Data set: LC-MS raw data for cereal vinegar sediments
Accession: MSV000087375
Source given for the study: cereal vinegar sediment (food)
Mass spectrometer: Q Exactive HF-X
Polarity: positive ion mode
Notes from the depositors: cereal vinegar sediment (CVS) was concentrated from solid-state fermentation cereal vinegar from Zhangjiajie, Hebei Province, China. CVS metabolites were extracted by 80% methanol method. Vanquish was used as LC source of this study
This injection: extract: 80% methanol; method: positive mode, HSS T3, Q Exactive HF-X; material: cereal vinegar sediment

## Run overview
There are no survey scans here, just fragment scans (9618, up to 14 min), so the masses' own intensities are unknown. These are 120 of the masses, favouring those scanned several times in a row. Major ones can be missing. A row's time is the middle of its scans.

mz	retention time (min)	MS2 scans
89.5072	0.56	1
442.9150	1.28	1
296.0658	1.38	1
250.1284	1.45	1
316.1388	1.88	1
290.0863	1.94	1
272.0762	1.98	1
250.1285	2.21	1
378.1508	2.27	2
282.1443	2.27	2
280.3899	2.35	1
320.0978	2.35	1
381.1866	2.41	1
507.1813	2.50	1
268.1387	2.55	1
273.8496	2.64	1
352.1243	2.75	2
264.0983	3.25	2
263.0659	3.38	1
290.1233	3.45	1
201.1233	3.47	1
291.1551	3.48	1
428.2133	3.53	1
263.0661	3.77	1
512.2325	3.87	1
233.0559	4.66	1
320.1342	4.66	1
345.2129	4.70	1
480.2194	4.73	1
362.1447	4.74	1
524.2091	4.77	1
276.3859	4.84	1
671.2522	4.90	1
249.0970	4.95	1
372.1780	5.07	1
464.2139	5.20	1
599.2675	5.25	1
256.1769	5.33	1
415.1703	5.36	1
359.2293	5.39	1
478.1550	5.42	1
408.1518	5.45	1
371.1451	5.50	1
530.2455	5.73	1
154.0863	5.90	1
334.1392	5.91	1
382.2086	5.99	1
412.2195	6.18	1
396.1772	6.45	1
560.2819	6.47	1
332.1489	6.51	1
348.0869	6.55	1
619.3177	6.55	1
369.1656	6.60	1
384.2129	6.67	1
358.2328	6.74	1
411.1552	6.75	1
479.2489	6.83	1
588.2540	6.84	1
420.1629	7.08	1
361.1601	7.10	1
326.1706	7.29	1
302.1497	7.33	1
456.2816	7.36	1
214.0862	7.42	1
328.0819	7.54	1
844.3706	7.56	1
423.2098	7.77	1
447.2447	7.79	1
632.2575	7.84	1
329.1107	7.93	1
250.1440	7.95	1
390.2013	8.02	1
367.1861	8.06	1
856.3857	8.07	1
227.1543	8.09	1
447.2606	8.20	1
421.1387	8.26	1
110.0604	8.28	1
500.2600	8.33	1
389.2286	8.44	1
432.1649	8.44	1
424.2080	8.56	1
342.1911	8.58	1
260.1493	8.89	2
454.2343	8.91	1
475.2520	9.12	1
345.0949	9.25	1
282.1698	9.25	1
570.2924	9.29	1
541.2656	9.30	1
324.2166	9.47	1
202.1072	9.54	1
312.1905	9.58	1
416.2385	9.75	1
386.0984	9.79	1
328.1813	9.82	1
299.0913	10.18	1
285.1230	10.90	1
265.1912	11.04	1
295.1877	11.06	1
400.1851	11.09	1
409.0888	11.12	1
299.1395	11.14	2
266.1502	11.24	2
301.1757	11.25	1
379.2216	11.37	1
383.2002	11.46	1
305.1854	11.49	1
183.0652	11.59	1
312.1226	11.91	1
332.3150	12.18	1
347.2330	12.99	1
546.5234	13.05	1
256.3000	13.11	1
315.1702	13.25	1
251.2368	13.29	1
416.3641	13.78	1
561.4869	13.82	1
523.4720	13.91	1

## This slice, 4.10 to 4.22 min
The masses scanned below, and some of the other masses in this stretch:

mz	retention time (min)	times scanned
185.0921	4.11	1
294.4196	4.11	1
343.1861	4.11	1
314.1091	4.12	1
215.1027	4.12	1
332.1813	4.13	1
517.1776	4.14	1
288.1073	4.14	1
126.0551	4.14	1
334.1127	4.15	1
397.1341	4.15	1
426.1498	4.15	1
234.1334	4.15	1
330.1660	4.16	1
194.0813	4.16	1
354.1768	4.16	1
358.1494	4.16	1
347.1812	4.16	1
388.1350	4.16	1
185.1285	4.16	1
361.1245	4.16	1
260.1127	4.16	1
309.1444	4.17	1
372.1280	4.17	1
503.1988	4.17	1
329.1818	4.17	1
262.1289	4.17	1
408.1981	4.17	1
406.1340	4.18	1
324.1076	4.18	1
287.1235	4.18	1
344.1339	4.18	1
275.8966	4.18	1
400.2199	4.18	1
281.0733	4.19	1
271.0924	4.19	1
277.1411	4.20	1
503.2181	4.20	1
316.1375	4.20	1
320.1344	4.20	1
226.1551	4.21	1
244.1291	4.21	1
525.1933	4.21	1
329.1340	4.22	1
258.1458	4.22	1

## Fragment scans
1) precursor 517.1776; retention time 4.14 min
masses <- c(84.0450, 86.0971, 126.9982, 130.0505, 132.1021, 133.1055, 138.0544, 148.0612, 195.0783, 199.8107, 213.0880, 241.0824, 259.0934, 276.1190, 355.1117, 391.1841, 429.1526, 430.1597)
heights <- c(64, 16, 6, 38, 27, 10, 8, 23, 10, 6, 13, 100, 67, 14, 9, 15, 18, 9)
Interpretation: Best ion formula, uncertain: C20H29N4O12+.
Peaks: 84.0450 = C4H6NO+ | 86.0971 = C5H12N+ | 130.0505 = C5H8NO3+ | 132.1021 = C6H14NO2+ | 148.0612 = C5H10NO4+ | 195.0783 = C9H11N2O3+ | 213.0880 = C9H13N2O4+ | 241.0824 = C10H13N2O5+ | 259.0934 = C10H15N2O6+ | 355.1117 = C10H19N4O10+ | 429.1526 = C18H25N2O10+

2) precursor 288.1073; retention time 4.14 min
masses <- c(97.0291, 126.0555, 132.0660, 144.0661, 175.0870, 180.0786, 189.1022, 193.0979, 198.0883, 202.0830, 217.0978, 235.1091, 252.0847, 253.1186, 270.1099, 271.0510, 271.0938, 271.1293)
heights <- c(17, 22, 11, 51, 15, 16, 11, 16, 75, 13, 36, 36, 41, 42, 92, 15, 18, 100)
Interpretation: Composition C12H18NO7+; not identified further. This ion alone may not settle the call.

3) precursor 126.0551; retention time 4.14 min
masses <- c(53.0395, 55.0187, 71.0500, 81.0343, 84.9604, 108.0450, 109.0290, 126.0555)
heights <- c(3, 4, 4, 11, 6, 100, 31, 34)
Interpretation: Composition C6H8NO2+; not identified further.
Peaks: 71.0500 = C4H7O+ | 81.0343 = C5H5O+ | 108.0450 = C6H6NO+ | 109.0290 = C6H5O2+ | 126.0555 = C6H8NO2+ (precursor)

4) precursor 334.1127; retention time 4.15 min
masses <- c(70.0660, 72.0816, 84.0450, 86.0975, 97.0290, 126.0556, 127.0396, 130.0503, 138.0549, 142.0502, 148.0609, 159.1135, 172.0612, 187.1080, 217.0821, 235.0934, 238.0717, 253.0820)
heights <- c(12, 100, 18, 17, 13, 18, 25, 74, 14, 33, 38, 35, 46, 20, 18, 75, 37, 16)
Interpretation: Best ion formula, uncertain: C13H20NO9+.
Peaks: 70.0660 = C4H8N+ | 72.0816 = C4H10N+ | 84.0450 = C4H6NO+ | 86.0975 = C5H12N+ | 97.0290 = C5H5O2+ | 126.0556 = C6H8NO2+ | 127.0396 = C6H7O3+ | 130.0503 = C5H8NO3+ | 138.0549 = C7H8NO2+ | 142.0502 = C6H8NO3+ | 148.0609 = C5H10NO4+ | 172.0612 = C7H10NO4+ | 238.0717 = C11H12NO5+

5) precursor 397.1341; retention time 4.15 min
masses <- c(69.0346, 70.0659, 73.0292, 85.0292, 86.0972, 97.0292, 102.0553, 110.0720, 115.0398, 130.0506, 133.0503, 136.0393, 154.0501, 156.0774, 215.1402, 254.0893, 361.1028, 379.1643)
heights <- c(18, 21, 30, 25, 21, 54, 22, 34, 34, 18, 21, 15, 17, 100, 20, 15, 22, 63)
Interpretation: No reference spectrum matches. No formula scored well. Neutral losses: C12H20O10 to 73.0292. Small ions: 156.0774 C6H10N3O2+, 133.0503 C5H9O4+, 130.0506 C5H8NO3+, 115.0398 C5H7O3+, 110.0720 C5H8N3+, 102.0553 C4H8NO2+, 97.0292 C5H5O2+, 86.0972 C5H12N+, 85.0292 C4H5O2+, 73.0292 C3H5O2+, 70.0659 C4H8N+. Often a marker: 110.0720 (histidine immonium), 86.0972 (leucine or isoleucine immonium), 70.0659 (proline immonium); isomers are possible.

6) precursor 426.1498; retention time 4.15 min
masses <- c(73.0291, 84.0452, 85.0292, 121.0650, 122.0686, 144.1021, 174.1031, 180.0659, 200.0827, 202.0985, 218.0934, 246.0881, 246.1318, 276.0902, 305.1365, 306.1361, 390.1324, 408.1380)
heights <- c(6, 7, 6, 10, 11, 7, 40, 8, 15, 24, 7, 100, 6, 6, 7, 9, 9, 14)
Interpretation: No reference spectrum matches. Candidate ion formulas, none certain: C18H24N3O9+, score 0.41. Neutral losses: C6H12O6 to 246.0881. Small ions: 174.1031 C10H12N3+, 121.0650 C8H9O+, 85.0292 C4H5O2+, 84.0452 C4H6NO+, 73.0291 C3H5O2+.

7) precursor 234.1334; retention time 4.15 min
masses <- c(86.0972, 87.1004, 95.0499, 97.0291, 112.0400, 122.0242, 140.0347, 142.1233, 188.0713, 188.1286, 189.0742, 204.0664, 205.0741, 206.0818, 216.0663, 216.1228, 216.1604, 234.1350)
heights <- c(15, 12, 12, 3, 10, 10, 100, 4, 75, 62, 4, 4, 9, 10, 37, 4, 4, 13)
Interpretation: Composition C10H20NO5+; not identified further. Some main peaks are unassigned, so the spectrum may be mixed.

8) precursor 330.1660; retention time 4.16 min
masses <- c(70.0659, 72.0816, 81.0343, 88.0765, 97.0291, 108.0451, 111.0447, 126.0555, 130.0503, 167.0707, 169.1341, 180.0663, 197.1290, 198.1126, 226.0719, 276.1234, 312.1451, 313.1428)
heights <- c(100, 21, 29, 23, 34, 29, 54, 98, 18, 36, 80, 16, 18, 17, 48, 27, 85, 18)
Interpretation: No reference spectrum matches. No formula scored well. Small ions: 169.1341 C9H17N2O+, 130.0503 C5H8NO3+, 126.0555 C6H8NO2+, 111.0447 C6H7O2+, 108.0451 C6H6NO+, 97.0291 C5H5O2+, 88.0765 C4H10NO+, 81.0343 C5H5O+, 72.0816 C4H10N+, 70.0659 C4H8N+. Often a marker: 70.0659 (proline immonium); isomers are possible.

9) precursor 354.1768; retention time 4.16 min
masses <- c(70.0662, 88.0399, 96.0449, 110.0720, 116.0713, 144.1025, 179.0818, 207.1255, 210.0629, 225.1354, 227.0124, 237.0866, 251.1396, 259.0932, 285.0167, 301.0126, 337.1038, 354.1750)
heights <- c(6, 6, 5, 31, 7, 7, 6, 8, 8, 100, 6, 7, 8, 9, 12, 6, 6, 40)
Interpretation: Best ion formula, uncertain: C15H24N5O5+. This scan alone may not settle the call.
Peaks: 70.0662 = C4H8N+ | 88.0399 = C3H6NO2+ | 96.0449 = C5H6NO+ | 110.0720 = C5H8N3+ | 116.0713 = C5H10NO2+ | 144.1025 = C7H14NO2+ | 179.0818 = C9H11N2O2+ | 207.1255 = C10H15N4O+ | 210.0629 = C7H8N5O3+ | 225.1354 = C10H17N4O2+ | 251.1396 = C13H19N2O3+ | 354.1750 = C15H24N5O5+ (precursor)

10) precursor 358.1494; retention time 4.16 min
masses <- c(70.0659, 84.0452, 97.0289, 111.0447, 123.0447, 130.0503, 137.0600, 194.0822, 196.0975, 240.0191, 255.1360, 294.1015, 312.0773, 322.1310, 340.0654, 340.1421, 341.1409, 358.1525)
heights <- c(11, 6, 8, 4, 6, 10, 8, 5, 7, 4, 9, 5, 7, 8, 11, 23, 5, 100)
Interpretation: Ion C16H24NO8+, likely [M+H]+ of C16H23NO8; structure open.
Peaks: 70.0659 = C4H8N+ | 84.0452 = C4H6NO+ | 97.0289 = C5H5O2+ | 111.0447 = C6H7O2+ | 123.0447 = C7H7O2+ | 130.0503 = C5H8NO3+ | 137.0600 = C8H9O2+ | 194.0822 = C10H12NO3+ | 196.0975 = C10H14NO3+ | 322.1310 = C16H20NO6+ | 358.1525 = C16H24NO8+ (precursor)

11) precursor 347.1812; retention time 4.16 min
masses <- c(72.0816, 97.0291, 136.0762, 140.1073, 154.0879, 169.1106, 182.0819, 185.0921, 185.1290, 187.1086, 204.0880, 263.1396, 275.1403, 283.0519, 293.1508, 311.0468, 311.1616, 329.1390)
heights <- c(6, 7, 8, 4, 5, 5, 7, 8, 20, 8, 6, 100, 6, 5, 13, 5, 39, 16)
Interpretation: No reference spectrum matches. Candidate ion formulas, none certain: C15H27N2O7+, score 0.41. Neutral losses: 2 H2O to 311.1616, 3 H2O to 293.1508, C6H10O5 to 185.1290. Small ions: 136.0762 C8H10NO+, 97.0291 C5H5O2+, 72.0816 C4H10N+.

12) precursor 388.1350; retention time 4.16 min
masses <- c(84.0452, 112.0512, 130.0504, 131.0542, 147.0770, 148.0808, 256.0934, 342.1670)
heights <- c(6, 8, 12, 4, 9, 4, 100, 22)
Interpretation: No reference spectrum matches. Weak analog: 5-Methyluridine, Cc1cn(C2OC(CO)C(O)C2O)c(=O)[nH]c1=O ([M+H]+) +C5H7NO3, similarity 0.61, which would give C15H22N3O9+. Candidate ion formulas, none certain: C15H22N3O9+, score 0.37. Neutral losses: C5H8O4 to 256.0934. Small ions: 147.0770 C5H11N2O3+, 130.0504 C5H8NO3+, 112.0512 C4H6N3O+, 84.0452 C4H6NO+.

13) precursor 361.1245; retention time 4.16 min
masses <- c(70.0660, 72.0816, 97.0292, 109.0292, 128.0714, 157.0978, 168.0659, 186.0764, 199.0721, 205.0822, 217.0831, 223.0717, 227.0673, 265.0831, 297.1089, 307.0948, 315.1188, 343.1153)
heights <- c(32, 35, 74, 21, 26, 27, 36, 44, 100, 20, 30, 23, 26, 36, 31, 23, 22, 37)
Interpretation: Ion C14H21N2O9+, likely [M+H]+ of C14H20N2O9; structure open.
Peaks: 70.0660 = C4H8N+ | 72.0816 = C4H10N+ | 97.0292 = C5H5O2+ | 109.0292 = C6H5O2+ | 128.0714 = C6H10NO2+ | 157.0978 = C7H13N2O2+ | 168.0659 = C8H10NO3+ | 186.0764 = C8H12NO4+ | 199.0721 = C8H11N2O4+ | 205.0822 = C7H13N2O5+ | 217.0831 = C8H13N2O5+ | 223.0717 = C10H11N2O4+ | 227.0673 = C9H11N2O5+ | 265.0831 = C12H13N2O5+ | 297.1089 = C13H17N2O6+ | 307.0948 = C14H15N2O6+ | 343.1153 = C14H19N2O8+

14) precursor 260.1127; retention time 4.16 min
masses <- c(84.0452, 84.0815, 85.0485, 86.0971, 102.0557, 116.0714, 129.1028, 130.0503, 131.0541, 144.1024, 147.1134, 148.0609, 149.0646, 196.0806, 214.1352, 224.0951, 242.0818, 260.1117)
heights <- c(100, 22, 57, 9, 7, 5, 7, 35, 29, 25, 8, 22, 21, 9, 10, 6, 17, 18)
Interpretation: Ion C11H18NO6+, likely [M+H]+ of C11H17NO6; structure open. Class: Carboxylic acids and derivatives.
Peaks: 84.0452 = C4H6NO+ | 84.0815 = C5H10N+ | 86.0971 = C5H12N+ | 102.0557 = C4H8NO2+ | 116.0714 = C5H10NO2+ | 130.0503 = C5H8NO3+ | 144.1024 = C7H14NO2+ | 148.0609 = C5H10NO4+ | 260.1117 = C11H18NO6+ (precursor)

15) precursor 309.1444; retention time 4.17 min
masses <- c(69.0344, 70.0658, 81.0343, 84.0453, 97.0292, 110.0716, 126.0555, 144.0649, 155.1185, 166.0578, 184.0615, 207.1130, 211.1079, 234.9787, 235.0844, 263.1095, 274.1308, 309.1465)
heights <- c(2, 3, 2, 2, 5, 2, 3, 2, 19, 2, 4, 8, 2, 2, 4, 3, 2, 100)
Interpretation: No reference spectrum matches. Candidate ion formulas, none certain: C15H21N2O5+, score 0.51. Top candidate: [M+H]+ of C15H20N2O5. Under C15H21N2O5+: assigned product ions: 211.1079 C10H15N2O3+, 207.1130 C11H15N2O2+, 184.0615 C8H10NO4+, 155.1185 C8H15N2O+, 126.0555 C6H8NO2+, 97.0292 C5H5O2+, 84.0453 C4H6NO+, 81.0343 C5H5O+, 70.0658 C4H8N+, 69.0344 C4H5O+.

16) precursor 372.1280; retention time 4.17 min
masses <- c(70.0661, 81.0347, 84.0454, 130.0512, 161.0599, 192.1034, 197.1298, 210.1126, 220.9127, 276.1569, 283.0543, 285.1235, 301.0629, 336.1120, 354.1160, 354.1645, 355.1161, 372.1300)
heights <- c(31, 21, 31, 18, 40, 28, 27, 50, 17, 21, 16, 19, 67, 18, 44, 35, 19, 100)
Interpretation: Best ion formula, uncertain: C16H22NO9+. This scan alone may not settle the call.

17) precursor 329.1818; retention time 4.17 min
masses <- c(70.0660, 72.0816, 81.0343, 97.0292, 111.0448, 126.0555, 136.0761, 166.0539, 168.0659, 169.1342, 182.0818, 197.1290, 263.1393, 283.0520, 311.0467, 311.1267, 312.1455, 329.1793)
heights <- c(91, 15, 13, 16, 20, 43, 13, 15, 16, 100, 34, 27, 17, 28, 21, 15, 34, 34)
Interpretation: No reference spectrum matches. Candidate ion formulas, none certain: C14H25N4O5+, score 0.80. Top candidate: [M+H]+ of C14H24N4O5. Under C14H25N4O5+: assigned product ions: 197.1290 C10H17N2O2+, 182.0818 C9H12NO3+, 169.1342 C9H17N2O+, 168.0659 C8H10NO3+, 136.0761 C8H10NO+, 126.0555 C6H8NO2+, 111.0448 C6H7O2+, 97.0292 C5H5O2+, 81.0343 C5H5O+, 72.0816 C4H10N+, 70.0660 C4H8N+.

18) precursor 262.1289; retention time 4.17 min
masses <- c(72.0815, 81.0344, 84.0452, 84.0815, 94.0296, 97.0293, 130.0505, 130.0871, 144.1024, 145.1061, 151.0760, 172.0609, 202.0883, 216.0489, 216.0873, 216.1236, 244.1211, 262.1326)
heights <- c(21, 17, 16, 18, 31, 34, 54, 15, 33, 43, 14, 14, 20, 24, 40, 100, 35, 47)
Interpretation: Ion C11H20NO6+, likely [M+H]+ of C11H19NO6; structure open. Class: Carboxylic acids and derivatives.
Peaks: 72.0815 = C4H10N+ | 81.0344 = C5H5O+ | 84.0452 = C4H6NO+ | 84.0815 = C5H10N+ | 94.0296 = C5H4NO+ | 97.0293 = C5H5O2+ | 130.0505 = C5H8NO3+ | 130.0871 = C6H12NO2+ | 144.1024 = C7H14NO2+ | 151.0760 = C9H11O2+ | 172.0609 = C7H10NO4+ | 216.0873 = C9H14NO5+ | 216.1236 = C10H18NO4+ | 262.1326 = C11H20NO6+ (precursor)

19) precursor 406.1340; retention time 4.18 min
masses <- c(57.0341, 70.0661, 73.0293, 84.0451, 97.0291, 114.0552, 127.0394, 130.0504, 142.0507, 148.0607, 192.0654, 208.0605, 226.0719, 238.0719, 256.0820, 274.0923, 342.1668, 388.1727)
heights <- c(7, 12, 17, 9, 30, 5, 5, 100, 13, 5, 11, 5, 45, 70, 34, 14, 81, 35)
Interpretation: Composition C16H24NO11+; not identified further.
Peaks: 57.0341 = C3H5O+ | 70.0661 = C4H8N+ | 73.0293 = C3H5O2+ | 84.0451 = C4H6NO+ | 97.0291 = C5H5O2+ | 114.0552 = C5H8NO2+ | 127.0394 = C6H7O3+ | 130.0504 = C5H8NO3+ | 142.0507 = C6H8NO3+ | 148.0607 = C5H10NO4+ | 208.0605 = C10H10NO4+ | 226.0719 = C10H12NO5+ | 238.0719 = C11H12NO5+ | 256.0820 = C11H14NO6+

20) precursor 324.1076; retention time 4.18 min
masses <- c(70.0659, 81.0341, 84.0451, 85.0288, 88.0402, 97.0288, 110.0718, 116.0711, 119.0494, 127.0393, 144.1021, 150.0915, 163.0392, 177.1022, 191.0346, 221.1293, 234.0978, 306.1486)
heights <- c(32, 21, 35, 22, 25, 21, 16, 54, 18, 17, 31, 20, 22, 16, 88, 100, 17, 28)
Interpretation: Best ion formula, uncertain: C15H18NO7+. The call may need more than this one scan.
Peaks: 70.0659 = C4H8N+ | 81.0341 = C5H5O+ | 84.0451 = C4H6NO+ | 85.0288 = C4H5O2+ | 88.0402 = C3H6NO2+ | 97.0288 = C5H5O2+ | 116.0711 = C5H10NO2+ | 119.0494 = C8H7O+ | 127.0393 = C6H7O3+ | 144.1021 = C7H14NO2+ | 150.0915 = C9H12NO+ | 163.0392 = C9H7O3+ | 191.0346 = C10H7O4+

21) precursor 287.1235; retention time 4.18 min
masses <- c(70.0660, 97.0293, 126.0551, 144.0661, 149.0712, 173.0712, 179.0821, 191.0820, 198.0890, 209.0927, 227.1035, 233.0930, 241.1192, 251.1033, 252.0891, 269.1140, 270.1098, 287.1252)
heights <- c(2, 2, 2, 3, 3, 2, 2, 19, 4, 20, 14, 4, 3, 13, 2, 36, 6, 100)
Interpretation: Composition C12H19N2O6+; not identified further.
Peaks: 70.0660 = C4H8N+ | 97.0293 = C5H5O2+ | 126.0551 = C6H8NO2+ | 144.0661 = C6H10NO3+ | 149.0712 = C8H9N2O+ | 173.0712 = C10H9N2O+ | 179.0821 = C9H11N2O2+ | 191.0820 = C10H11N2O2+ | 198.0890 = C10H14O4+• | 209.0927 = C10H13N2O3+ | 227.1035 = C10H15N2O4+ | 233.0930 = C12H13N2O3+ | 241.1192 = C11H17N2O4+ | 251.1033 = C12H15N2O4+ | 269.1140 = C12H17N2O5+ | 287.1252 = C12H19N2O6+ (precursor)

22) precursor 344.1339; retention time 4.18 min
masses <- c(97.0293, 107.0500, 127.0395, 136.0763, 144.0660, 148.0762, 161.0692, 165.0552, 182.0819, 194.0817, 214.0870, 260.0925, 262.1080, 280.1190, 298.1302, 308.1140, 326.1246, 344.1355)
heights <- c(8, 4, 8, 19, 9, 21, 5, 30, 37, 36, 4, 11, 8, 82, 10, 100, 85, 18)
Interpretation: Ion C15H22NO8+, likely [M+H]+ of C15H21NO8; structure open. Class: Carboxylic acids and derivatives.
Possible structures for C15H21NO8 [M+H]+ (probability): N-(1-deoxy-fructopyranos-1-yl)-tyrosine betaine, O=C(O)C(Cc1ccc(O)cc1)NCC1(O)OCC(O)C(O)C1O: 0.18 | N-Fructosyl tyrosine, O=C(O)C(Cc1ccc(O)cc1)NCC1(O)OC(CO)C(O)C1O: 0.17 | O=C(O)C(Cc1ccc(O)cc1)NCC(=O)C(O)C(O)C(O)CO: 0.03 | other: 0.62
Peaks: 97.0293 = C5H5O2+ | 127.0395 = C6H7O3+ | 136.0763 = C8H10NO+ | 144.0660 = C6H10NO3+ | 148.0762 = C9H10NO+ | 165.0552 = C9H9O3+ | 182.0819 = C9H12NO3+ | 194.0817 = C10H12NO3+ | 214.0870 = C13H12NO2+ | 260.0925 = C14H14NO4+ | 262.1080 = C14H16NO4+ | 280.1190 = C14H18NO5+ | 298.1302 = C14H20NO6+ | 308.1140 = C15H18NO6+ | 326.1246 = C15H20NO7+ | 344.1355 = C15H22NO8+ (precursor)

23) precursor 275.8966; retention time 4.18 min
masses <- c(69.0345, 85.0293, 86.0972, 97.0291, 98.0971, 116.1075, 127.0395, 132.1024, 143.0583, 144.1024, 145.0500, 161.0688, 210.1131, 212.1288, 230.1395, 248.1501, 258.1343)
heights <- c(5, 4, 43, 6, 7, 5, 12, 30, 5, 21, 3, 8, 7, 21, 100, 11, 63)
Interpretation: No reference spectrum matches. No formula scored well.

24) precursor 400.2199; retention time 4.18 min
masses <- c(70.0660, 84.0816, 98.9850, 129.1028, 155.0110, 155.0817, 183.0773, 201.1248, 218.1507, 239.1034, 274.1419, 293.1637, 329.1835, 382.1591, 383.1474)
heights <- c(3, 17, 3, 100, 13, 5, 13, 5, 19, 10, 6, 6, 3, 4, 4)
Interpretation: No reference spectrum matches. No formula scored well. Small ions: 129.1028 C6H13N2O+, 84.0816 C5H10N+. Often a marker: 84.0816 (lysine or pipecolate immonium); isomers are possible.

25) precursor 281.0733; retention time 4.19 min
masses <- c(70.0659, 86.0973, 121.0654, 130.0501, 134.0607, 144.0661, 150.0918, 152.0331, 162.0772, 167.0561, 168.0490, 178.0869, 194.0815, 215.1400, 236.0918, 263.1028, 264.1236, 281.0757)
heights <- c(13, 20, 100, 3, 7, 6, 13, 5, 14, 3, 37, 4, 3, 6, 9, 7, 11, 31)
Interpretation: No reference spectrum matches. Candidate ion formulas, none certain: C16H13N2OS+, score 0.15. Small ions: 144.0661 C6H10NO3+, 86.0973 C5H12N+, 70.0659 C4H8N+. Often a marker: 86.0973 (leucine or isoleucine immonium); isomers are possible.

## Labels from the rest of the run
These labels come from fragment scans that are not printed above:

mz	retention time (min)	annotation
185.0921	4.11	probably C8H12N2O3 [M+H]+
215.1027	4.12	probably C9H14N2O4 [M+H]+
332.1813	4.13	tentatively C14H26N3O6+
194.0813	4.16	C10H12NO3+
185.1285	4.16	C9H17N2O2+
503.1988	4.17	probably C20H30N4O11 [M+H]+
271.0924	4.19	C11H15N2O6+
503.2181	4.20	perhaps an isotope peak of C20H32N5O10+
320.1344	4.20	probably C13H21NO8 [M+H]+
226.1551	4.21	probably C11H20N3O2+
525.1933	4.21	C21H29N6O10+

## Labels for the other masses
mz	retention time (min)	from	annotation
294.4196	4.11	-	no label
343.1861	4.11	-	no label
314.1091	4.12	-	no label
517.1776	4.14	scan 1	tentatively C20H29N4O12+
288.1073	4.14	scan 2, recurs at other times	probably C12H18NO7+ (perhaps background, or a peak's tail)
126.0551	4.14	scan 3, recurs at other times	C6H8NO2+ (perhaps background, or a peak's tail)
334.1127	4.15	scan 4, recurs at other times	tentatively C13H20NO9+ (perhaps background, or a peak's tail)
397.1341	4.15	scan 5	no label
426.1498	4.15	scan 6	no label
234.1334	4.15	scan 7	probably C10H20NO5+ (the spectrum may be mixed)
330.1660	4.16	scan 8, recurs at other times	no label (perhaps background, or a peak's tail)
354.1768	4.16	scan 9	tentatively C15H24N5O5+
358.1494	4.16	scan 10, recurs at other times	probably C16H23NO8 [M+H]+ (perhaps background, or a peak's tail)
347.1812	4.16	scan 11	no label
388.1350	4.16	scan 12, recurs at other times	no label (perhaps background, or a peak's tail)
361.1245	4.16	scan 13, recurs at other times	probably C14H20N2O9 [M+H]+ (perhaps background, or a peak's tail)
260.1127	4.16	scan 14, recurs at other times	probably C11H17NO6 [M+H]+ (perhaps background, or a peak's tail)
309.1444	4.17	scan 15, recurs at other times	no label (perhaps background, or a peak's tail)
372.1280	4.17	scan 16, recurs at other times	tentatively C16H22NO9+ (perhaps background, or a peak's tail)
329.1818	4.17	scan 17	no label
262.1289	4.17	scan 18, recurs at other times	probably C11H19NO6 [M+H]+ (perhaps background, or a peak's tail)
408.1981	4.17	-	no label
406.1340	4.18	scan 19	C16H24NO11+
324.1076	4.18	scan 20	tentatively C15H18NO7+
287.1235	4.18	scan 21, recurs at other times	C12H19N2O6+ (perhaps background, or a peak's tail)
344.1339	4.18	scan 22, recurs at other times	probably C15H21NO8 [M+H]+ (perhaps background, or a peak's tail)
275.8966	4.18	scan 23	no label
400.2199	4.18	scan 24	no label
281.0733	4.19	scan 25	no label
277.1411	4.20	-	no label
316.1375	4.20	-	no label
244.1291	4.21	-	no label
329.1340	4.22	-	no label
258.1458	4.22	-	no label